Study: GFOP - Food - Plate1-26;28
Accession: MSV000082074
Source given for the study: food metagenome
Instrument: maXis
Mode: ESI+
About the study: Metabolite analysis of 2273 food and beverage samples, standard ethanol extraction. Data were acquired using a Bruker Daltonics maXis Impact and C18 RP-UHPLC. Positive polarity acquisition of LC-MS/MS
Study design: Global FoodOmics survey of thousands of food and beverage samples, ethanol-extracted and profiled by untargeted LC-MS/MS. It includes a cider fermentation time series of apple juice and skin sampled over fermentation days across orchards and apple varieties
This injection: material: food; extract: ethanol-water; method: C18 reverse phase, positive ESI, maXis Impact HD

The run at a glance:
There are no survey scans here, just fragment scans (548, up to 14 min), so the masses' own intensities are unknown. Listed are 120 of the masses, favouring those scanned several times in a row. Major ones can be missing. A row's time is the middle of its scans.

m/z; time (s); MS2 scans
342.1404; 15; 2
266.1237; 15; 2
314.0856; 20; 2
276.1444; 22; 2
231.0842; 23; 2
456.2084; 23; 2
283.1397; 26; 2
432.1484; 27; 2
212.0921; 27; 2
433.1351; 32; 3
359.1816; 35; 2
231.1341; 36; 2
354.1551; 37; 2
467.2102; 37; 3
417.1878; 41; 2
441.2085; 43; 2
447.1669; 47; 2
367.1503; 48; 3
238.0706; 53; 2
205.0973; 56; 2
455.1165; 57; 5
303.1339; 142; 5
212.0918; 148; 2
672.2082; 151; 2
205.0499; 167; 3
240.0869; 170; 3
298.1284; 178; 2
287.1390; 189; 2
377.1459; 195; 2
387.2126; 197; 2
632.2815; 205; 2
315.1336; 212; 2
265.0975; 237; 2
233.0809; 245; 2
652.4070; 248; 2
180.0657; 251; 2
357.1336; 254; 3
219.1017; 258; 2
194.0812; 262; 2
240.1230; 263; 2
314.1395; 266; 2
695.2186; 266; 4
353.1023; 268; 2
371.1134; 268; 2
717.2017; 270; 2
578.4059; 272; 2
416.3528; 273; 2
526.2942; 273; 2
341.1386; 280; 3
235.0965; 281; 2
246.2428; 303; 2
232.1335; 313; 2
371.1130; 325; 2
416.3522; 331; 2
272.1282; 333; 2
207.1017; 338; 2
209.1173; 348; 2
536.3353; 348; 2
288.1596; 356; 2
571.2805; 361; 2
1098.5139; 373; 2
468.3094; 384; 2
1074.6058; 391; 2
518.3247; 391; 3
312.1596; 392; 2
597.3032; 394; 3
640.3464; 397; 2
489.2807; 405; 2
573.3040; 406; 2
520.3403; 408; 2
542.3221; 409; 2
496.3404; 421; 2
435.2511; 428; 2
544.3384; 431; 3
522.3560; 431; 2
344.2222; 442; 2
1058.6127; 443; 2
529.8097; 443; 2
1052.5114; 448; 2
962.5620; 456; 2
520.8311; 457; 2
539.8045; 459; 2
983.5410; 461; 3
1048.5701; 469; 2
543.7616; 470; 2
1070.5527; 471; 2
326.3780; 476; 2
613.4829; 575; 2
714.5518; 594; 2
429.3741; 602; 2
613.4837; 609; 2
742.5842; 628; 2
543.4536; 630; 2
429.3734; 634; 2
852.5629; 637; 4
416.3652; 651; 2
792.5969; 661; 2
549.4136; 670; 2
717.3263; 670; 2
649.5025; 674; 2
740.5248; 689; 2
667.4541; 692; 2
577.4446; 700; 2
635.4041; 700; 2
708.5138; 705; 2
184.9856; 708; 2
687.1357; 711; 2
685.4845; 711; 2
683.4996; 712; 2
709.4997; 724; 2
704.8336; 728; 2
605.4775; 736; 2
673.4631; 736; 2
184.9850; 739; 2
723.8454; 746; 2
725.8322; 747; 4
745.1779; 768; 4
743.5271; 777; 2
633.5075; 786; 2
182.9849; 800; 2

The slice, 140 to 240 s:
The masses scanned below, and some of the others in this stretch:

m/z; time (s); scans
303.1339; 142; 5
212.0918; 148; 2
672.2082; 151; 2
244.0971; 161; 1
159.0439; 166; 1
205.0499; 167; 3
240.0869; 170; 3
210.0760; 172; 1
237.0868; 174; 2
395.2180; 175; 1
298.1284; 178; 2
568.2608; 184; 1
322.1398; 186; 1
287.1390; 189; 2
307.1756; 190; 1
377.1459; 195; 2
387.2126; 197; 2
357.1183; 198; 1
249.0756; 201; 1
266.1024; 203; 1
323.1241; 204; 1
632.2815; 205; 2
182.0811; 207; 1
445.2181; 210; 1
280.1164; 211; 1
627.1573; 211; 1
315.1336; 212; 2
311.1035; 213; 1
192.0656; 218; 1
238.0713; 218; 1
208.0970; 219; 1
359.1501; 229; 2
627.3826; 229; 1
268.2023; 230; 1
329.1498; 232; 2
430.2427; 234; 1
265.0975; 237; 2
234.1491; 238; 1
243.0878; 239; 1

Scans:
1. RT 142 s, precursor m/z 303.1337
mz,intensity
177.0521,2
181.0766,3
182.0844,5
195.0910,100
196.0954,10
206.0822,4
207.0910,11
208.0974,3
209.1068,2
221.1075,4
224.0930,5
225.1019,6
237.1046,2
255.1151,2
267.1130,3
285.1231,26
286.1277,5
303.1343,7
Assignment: [M+H]+ of C16H18N2O4; best candidate, uncertain: Aspergillspin B, OCC(O)C(O)CC(O)c1nccc2c1[nH]c1ccccc12. Estimated probability 0.63.
Peak assignments:
195.0910 = C13H11N2+
207.0910 = C14H11N2+
225.1019 = C14H13N2O+
285.1231 = C16H17N2O3+
303.1343 = precursor
Structure candidates for C16H18N2O4 [M+H]+, most likely first:
Aspergillspin B, OCC(O)C(O)CC(O)c1nccc2c1[nH]c1ccccc12: 63%
none of these: 37%

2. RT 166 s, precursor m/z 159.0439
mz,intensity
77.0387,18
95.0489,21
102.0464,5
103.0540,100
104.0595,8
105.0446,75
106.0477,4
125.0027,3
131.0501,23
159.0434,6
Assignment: Best ion formula, uncertain: C10H7O2+. The call may need more than this one scan. Estimated probability 0.63.
Peak assignments:
77.0387 = C6H5+
103.0540 = C8H7+
131.0501 = C9H7O+
159.0434 = precursor
Structure candidates for C10H6O2 [M+H]+, most likely first:
1,4-Naphthoquinone, O=C1C=CC(=O)c2ccccc21: 19%
1,2-Naphthoquinone, O=C1C=Cc2ccccc2C1=O: 12%
none of these: 69%

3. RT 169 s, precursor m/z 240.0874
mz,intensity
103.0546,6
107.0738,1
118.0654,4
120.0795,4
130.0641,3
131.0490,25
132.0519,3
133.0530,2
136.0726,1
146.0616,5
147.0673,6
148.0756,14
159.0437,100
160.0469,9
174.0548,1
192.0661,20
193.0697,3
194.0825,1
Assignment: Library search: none. Formula candidates: C11H14NO5+, score 0.89. Top candidate: [M+H]+ of C11H13NO5. Assuming C11H14NO5+: assigned ions: 192.0661 C10H10NO3+, 159.0437 C10H7O2+, 148.0756 C9H10NO+, 131.0490 C9H7O+, 118.0654 C8H8N+, 103.0546 C8H7+.

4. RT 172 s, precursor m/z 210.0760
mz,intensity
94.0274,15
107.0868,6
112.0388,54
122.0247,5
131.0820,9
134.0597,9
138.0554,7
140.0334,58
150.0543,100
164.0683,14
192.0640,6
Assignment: Best ion formula, uncertain: C10H12NO4+. This ion alone may not settle the call. Estimated probability 0.77.
Peak assignments:
112.0388 = C5H6NO2+
122.0247 = C6H4NO2+
134.0597 = C8H8NO+
138.0554 = C7H8NO2+
140.0334 = C6H6NO3+
150.0543 = C8H8NO2+

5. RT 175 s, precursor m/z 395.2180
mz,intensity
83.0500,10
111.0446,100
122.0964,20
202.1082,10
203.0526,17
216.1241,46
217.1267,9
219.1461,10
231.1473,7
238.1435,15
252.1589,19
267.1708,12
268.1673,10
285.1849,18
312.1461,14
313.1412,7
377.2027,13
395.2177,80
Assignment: Ion C20H31N2O6+, likely [M+H]+ of C20H30N2O6; structure open. Estimated probability 0.87.
Peak assignments:
83.0500 = C5H7O+
111.0446 = C6H7O2+
122.0964 = C8H12N+
202.1082 = C9H16NO4+
216.1241 = C10H18NO4+
238.1435 = C13H20NO3+
252.1589 = C14H22NO3+
267.1708 = C14H23N2O3+
268.1673 = C15H24O4+•
285.1849 = C19H25O2+
312.1461 = C18H20N2O3+•
395.2177 = precursor

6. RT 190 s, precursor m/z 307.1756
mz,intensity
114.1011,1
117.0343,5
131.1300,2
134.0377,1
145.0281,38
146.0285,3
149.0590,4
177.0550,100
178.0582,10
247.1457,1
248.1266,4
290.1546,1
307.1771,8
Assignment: Ion C15H23N4O3+, likely [M+H]+ of C15H22N4O3; structure open. Estimated probability 0.98.
Peak assignments:
117.0343 = C8H5O+
145.0281 = C9H5O2+
177.0550 = C10H9O3+
307.1771 = precursor

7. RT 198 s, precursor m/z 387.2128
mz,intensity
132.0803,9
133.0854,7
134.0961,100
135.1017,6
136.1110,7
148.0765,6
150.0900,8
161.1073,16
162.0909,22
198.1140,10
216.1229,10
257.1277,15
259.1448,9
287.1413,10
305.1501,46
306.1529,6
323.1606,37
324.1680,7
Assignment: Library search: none. Formula candidates: C18H31N2O7+, score 0.60. Top candidate: [M+H]+ of C18H30N2O7. Assuming C18H31N2O7+: assigned ions: 323.1606 C16H23N2O5+, 305.1501 C16H21N2O4+, 259.1448 C15H19N2O2+, 257.1277 C15H17N2O2+, 216.1229 C10H18NO4+, 162.0909 C10H12NO+, 161.1073 C10H13N2+, 148.0765 C9H10NO+, 134.0961 C9H12N+, 133.0854 C6H13O3+, 132.0803 C9H10N+.

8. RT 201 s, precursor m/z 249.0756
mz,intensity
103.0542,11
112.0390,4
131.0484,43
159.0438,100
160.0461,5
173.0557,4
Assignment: Best ion formula, uncertain: C13H13O5+. Estimated probability 0.72.
Peak assignments:
103.0542 = C8H7+
131.0484 = C9H7O+
159.0438 = C10H7O2+

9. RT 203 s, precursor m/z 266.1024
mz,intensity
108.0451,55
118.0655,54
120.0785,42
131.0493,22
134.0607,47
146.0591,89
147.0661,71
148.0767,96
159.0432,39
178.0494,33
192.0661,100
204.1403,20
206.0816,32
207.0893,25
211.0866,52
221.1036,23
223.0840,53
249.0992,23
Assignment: Ion C13H16NO5+, likely [M+H]+ of C13H15NO5; structure open. Estimated probability 0.86.
Peak assignments:
108.0451 = C6H6NO+
118.0655 = C8H8N+
131.0493 = C9H7O+
134.0607 = C8H8NO+
147.0661 = C6H11O4+
148.0767 = C9H10NO+
159.0432 = C10H7O2+
178.0494 = C9H8NO3+
192.0661 = C10H10NO3+
206.0816 = C11H12NO3+
207.0893 = C11H13NO3+•
223.0840 = C11H13NO4+•
249.0992 = C13H15NO4+•

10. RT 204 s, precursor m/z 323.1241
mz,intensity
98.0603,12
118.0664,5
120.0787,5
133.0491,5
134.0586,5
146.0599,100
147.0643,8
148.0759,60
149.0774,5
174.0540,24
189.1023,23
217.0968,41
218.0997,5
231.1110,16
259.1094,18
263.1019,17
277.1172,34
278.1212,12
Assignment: Ion C15H19N2O6+, likely [M+H]+ of C15H18N2O6; structure open. Estimated probability 0.93.
Peak assignments:
98.0603 = C5H8NO+
133.0491 = C5H9O4+
146.0599 = C9H8NO+
148.0759 = C9H10NO+
174.0540 = C10H8NO2+
189.1023 = C11H13N2O+
217.0968 = C12H13N2O2+
263.1019 = C13H15N2O4+

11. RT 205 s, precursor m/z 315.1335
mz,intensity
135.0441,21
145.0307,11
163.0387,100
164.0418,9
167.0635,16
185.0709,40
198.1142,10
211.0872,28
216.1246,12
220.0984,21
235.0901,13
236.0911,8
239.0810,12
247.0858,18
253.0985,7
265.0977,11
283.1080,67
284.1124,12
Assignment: Ion C17H19N2O4+, likely [M+H]+ of C17H18N2O4; structure open. This scan alone may not settle the call. Estimated probability 0.86.
Peak assignments:
135.0441 = C8H7O2+
163.0387 = C9H7O3+
185.0709 = C11H9N2O+
211.0872 = C13H11N2O+
236.0911 = C12H14NO4+
239.0810 = C14H11N2O2+
247.0858 = C16H11N2O+
265.0977 = C16H13N2O2+
283.1080 = C16H15N2O3+
Structure candidates for C17H18N2O4 [M+H]+, most likely first:
COC(CC(=O)c1nccc2c1[nH]c1ccccc12)C(O)CO (in silico): 11%
none of these: 89%

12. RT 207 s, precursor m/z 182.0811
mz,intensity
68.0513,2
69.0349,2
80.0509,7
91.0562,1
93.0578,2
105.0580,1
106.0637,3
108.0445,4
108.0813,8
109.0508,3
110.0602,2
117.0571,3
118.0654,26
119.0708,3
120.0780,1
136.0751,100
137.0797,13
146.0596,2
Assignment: Ion C9H12NO3+, likely [M+H]+ of C9H11NO3; structure open. Estimated probability 0.94.
Peak assignments:
108.0445 = C6H6NO+
108.0813 = C7H10N+
118.0654 = C8H8N+
136.0751 = C8H10NO+
Structure candidates for C9H11NO3 [M+H]+, most likely first:
4-(2-Formyl-1H-pyrrol-1-yl)butanoic acid, O=Cc1cccn1CCCC(=O)O: 8%
4-(3-formylpyrrol-1-yl)butanoic acid, O=Cc1ccn(CCCC(=O)O)c1: 3%
none of these: 89%

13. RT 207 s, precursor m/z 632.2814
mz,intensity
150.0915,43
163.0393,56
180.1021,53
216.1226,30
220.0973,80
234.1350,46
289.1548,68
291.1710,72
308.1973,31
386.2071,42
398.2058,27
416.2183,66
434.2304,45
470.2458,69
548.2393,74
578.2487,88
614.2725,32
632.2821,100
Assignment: Ion C31H42N3O11+, likely [M+H]+ of C31H41N3O11; structure open. Estimated probability 0.93.
Peak assignments:
150.0915 = C9H12NO+
163.0393 = C9H7O3+
180.1021 = C10H14NO2+
216.1226 = C10H18NO4+
220.0973 = C12H14NO3+
289.1548 = C16H21N2O3+
291.1710 = C16H23N2O3+
308.1973 = C16H26N3O3+
386.2071 = C21H28N3O4+
398.2058 = C19H30N2O7+•
416.2183 = C22H30N3O5+
434.2304 = C24H34O7+•
548.2393 = C30H34N3O7+
578.2487 = C31H36N3O8+
614.2725 = C31H40N3O10+
632.2821 = precursor
Structure candidates for C31H41N3O11 [M+H]+, most likely first:
O=C(C=Cc1ccc(O)c(O)c1)NCCCN(CCCCNCC(=O)C(O)C(O)C(O)CO)C(=O)C=Cc1ccc(O)c(O)c1 (in silico): 14%
none of these: 86%

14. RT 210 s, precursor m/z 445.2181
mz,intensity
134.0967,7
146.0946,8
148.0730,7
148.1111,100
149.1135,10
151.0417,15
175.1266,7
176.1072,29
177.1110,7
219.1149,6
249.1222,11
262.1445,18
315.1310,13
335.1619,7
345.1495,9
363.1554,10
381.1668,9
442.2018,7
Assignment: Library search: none. No formula scored well. By mass alone: 134.0967 C9H12N+.

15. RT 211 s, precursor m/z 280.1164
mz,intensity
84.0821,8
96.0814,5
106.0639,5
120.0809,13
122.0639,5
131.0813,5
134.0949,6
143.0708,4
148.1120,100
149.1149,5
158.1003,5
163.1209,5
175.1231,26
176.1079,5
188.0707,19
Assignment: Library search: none. No formula scored well. By mass alone: 148.1120 C10H14N+, 120.0809 C8H10N+.

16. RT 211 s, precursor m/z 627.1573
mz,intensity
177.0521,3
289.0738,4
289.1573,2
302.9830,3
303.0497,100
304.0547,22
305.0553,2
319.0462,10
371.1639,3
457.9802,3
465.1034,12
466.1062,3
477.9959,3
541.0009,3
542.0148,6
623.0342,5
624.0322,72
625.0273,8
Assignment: Composition C27H31O17+; not identified further. Estimated probability 0.99.
Peak assignments:
303.0497 = C15H11O7+
465.1034 = C21H21O12+
Structure candidates, most likely first:
Delphinidin 3,5-diglucoside, OCC1OC(Oc2cc3c(OC4OC(CO)C(O)C(O)C4O)cc(O)cc3[o+]c2-c2cc(O)c(O)c(O)c2)C(O)C(O)C1O as [M]+: 18%
q-Gal-glu, O=c1c(OC2OC(CO)C(O)C(O)C2O)c(-c2ccc(O)c(O)c2)oc2cc(OC3OC(CO)C(O)C(O)C3O)cc(O)c12 as [M+H]+: 8%
none of these: 74%

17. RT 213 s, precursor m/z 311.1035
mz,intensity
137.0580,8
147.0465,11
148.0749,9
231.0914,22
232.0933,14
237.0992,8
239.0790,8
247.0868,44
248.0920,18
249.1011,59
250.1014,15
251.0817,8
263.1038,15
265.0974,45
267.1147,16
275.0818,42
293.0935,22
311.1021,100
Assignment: Ion C17H15N2O4+, likely [M+H]+ of C17H14N2O4; structure open.

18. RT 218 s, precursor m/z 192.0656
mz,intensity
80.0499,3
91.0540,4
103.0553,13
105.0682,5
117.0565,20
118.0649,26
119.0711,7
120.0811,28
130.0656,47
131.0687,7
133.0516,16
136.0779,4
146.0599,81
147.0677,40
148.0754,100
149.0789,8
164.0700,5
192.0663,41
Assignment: Ion C10H10NO3+, likely [M+H]+ of C10H9NO3; structure open. Estimated probability 0.85.
Peak assignments:
91.0540 = C7H7+
117.0565 = C8H7N+•
118.0649 = C8H8N+
120.0811 = C8H10N+
130.0656 = C9H8N+
133.0516 = C8H7NO+•
146.0599 = C9H8NO+
147.0677 = C9H9NO+•
148.0754 = C9H10NO+
164.0700 = C9H10NO2+
192.0663 = precursor

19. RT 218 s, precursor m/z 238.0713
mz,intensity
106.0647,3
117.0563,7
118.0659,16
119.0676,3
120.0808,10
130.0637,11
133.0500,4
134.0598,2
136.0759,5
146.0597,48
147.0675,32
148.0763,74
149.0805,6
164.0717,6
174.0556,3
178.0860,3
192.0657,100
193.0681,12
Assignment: Ion C11H12NO5+, likely [M+H]+ of C11H11NO5; structure open. Estimated probability 0.98.
Peak assignments:
118.0659 = C8H8N+
120.0808 = C8H10N+
136.0759 = C8H10NO+
146.0597 = C9H8NO+
147.0675 = C9H9NO+•
148.0763 = C9H10NO+
192.0657 = C10H10NO3+

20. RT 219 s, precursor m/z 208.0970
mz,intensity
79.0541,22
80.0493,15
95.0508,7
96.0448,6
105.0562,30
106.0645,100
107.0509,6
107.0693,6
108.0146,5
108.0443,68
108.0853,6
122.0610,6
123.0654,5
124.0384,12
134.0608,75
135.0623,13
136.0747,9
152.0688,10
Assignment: Composition C11H14NO3+; not identified further. Estimated probability 1.00.
Peak assignments:
79.0541 = C6H7+
80.0493 = C5H6N+
96.0448 = C5H6NO+
106.0645 = C7H8N+
108.0443 = C6H6NO+
122.0610 = C7H8NO+
124.0384 = C6H6NO2+
134.0608 = C8H8NO+

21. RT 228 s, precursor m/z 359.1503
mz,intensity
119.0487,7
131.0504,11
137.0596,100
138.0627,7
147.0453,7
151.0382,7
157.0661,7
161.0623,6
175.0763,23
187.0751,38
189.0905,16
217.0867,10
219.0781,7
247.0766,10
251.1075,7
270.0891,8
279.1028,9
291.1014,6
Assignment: Tentatively pinoresinol, COc1cc(C2OCC3C(c4ccc(O)c(OC)c4)OCC23)ccc1O or a related isomer (C20H22O6, [M+H]+). Estimated probability 0.61.
Peak assignments:
119.0487 = C8H7O+
137.0596 = C8H9O2+
151.0382 = C8H7O3+
175.0763 = C11H11O2+
187.0751 = C12H11O2+
189.0905 = C12H13O2+
217.0867 = C13H13O3+
251.1075 = C17H15O2+
291.1014 = C19H15O3+

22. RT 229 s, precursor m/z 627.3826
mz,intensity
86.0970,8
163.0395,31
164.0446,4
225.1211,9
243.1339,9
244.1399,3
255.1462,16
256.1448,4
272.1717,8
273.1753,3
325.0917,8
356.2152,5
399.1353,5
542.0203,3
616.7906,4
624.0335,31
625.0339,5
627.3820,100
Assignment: Ion C28H51N8O8+, likely [M+H]+ of C28H50N8O8; structure open. This scan alone may not settle the call. Estimated probability 0.75.
Peak assignments:
86.0970 = C5H12N+
163.0395 = C9H7O3+
243.1339 = C11H19N2O4+
256.1448 = C15H18N3O+
272.1717 = C11H22N5O3+
325.0917 = C15H17O8+
627.3820 = precursor

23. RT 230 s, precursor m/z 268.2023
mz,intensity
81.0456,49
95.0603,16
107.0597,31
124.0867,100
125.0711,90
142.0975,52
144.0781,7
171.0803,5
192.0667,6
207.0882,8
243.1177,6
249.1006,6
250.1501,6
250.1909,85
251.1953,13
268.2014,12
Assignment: [M+H]+ of C14H25N3O2; best candidate, uncertain: CCCCCCCC(=O)NC(CO)Cc1cnc[nH]1. Estimated probability 0.64. Likely class: Fatty Acyls.
Peak assignments:
81.0456 = C4H5N2+
95.0603 = C5H7N2+
107.0597 = C6H7N2+
124.0867 = C6H10N3+
125.0711 = C6H9N2O+
142.0975 = C6H12N3O+
250.1909 = C14H24N3O+
268.2014 = precursor
Structure candidates for C14H25N3O2 [M+H]+, most likely first:
CCCCCCCC(=O)NC(CO)Cc1cnc[nH]1: 64%
none of these: 36%

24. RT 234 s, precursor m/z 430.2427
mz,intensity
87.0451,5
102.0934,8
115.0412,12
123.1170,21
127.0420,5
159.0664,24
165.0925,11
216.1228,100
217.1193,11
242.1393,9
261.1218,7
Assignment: Likely COC(=O)CCC(=O)OCCN1C(C)(C)CC(OC(=O)CCC(=O)OC)CC1(C)C (C21H35NO8, [M+H]+). Estimated probability 0.75.
Peak assignments:
87.0451 = C4H7O2+ (*CCC(=O)OC)
115.0412 = C8H5N+•
123.1170 = C9H15+
216.1228 = C10H18NO4+
242.1393 = C12H20NO4+
Structure candidates for C21H35NO8 [M+H]+, most likely first:
COC(=O)CCC(=O)OCCN1C(C)(C)CC(OC(=O)CCC(=O)OC)CC1(C)C: 75%
none of these: 25%

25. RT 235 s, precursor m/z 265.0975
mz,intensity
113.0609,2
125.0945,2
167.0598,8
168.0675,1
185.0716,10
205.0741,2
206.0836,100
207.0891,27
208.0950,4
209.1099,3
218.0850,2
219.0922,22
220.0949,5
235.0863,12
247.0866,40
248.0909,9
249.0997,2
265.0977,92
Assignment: Likely Perlolyrine, OCc1ccc(-c2nccc3c2[nH]c2ccccc23)o1 (C16H12N2O2, [M+H]+). Estimated probability 0.74.
Peak assignments:
167.0598 = C11H7N2+ (*c1nccc2c1[nH]c1ccccc12)
185.0716 = C11H9N2O+
206.0836 = C14H10N2+•
219.0922 = C15H11N2+
235.0863 = C15H11N2O+
247.0866 = C16H11N2O+
265.0977 = precursor
Structure candidates for C16H12N2O2 [M+H]+, most likely first:
Perlolyrine, OCc1ccc(-c2nccc3c2[nH]c2ccccc23)o1: 74%
none of these: 26%

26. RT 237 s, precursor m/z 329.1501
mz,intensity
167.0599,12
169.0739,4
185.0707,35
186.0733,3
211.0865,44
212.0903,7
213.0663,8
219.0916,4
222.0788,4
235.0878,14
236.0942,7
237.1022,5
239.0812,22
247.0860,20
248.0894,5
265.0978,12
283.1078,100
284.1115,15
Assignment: Ion C18H21N2O4+, likely [M+H]+ of C18H20N2O4; structure open. Estimated probability 1.00.
Peak assignments:
167.0599 = C11H7N2+
185.0707 = C11H9N2O+
211.0865 = C13H11N2O+
213.0663 = C12H9N2O2+
237.1022 = C15H13N2O+
239.0812 = C14H11N2O2+
247.0860 = C16H11N2O+
265.0978 = C16H13N2O2+
283.1078 = C16H15N2O3+
Structure candidates for C18H20N2O4 [M+H]+, most likely first:
CCOC(CC(=O)c1nccc2c1[nH]c1ccccc12)C(O)CO (in silico): 12%
none of these: 88%

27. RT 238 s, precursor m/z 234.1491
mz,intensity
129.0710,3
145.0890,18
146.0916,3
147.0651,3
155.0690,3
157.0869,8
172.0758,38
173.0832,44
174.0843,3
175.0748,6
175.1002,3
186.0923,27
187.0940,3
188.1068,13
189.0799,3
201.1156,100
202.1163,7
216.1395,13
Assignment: Composition C14H20NO2+; not identified further. Estimated probability 1.00.
Peak assignments:
145.0890 = C10H11N+•
172.0758 = C11H10NO+
173.0832 = C11H11NO+•
175.0748 = C11H11O2+
186.0923 = C12H12NO+
188.1068 = C12H14NO+
201.1156 = C13H15NO+•

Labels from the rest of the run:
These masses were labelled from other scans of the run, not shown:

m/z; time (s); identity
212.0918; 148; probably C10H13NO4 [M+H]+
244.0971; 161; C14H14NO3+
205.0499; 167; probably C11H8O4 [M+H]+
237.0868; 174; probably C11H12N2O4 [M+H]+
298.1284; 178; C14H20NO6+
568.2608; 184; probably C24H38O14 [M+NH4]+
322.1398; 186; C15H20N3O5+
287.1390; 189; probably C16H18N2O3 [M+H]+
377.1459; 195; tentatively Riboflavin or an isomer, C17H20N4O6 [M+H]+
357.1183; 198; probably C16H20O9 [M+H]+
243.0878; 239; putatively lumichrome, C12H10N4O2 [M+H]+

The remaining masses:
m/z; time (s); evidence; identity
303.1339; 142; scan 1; tentatively Aspergillspin B, C16H18N2O4 [M+H]+
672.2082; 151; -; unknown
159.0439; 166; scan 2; tentatively C10H7O2+
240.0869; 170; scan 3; unknown
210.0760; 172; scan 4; tentatively C10H12NO4+
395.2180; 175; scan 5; probably C20H30N2O6 [M+H]+
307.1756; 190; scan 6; probably C15H22N4O3 [M+H]+
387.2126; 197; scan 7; unknown
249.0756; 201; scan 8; tentatively C13H13O5+
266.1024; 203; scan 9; probably C13H15NO5 [M+H]+
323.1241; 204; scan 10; probably C15H18N2O6 [M+H]+
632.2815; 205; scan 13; probably C31H41N3O11 [M+H]+
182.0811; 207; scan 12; probably C9H11NO3 [M+H]+
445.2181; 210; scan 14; unknown
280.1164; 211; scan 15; unknown
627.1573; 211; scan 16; C27H31O17+
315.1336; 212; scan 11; probably C17H18N2O4 [M+H]+
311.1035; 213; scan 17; probably C17H14N2O4 [M+H]+
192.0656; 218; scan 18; probably C10H9NO3 [M+H]+
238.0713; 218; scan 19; probably C11H11NO5 [M+H]+
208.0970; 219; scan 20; C11H14NO3+
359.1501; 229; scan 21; tentatively pinoresinol or an isomer, C20H22O6 [M+H]+
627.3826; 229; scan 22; probably C28H50N8O8 [M+H]+
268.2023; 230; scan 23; tentatively CCCCCCCC(=O)NC(CO)Cc1cnc[nH]1, C14H25N3O2 [M+H]+
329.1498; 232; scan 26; probably C18H20N2O4 [M+H]+
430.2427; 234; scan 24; likely COC(=O)CCC(=O)OCCN1C(C)(C)CC(OC(=O)CCC(=O)OC)CC1(C)C, C21H35NO8 [M+H]+, usually a lab contaminant
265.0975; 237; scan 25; likely Perlolyrine, C16H12N2O2 [M+H]+
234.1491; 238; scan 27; C14H20NO2+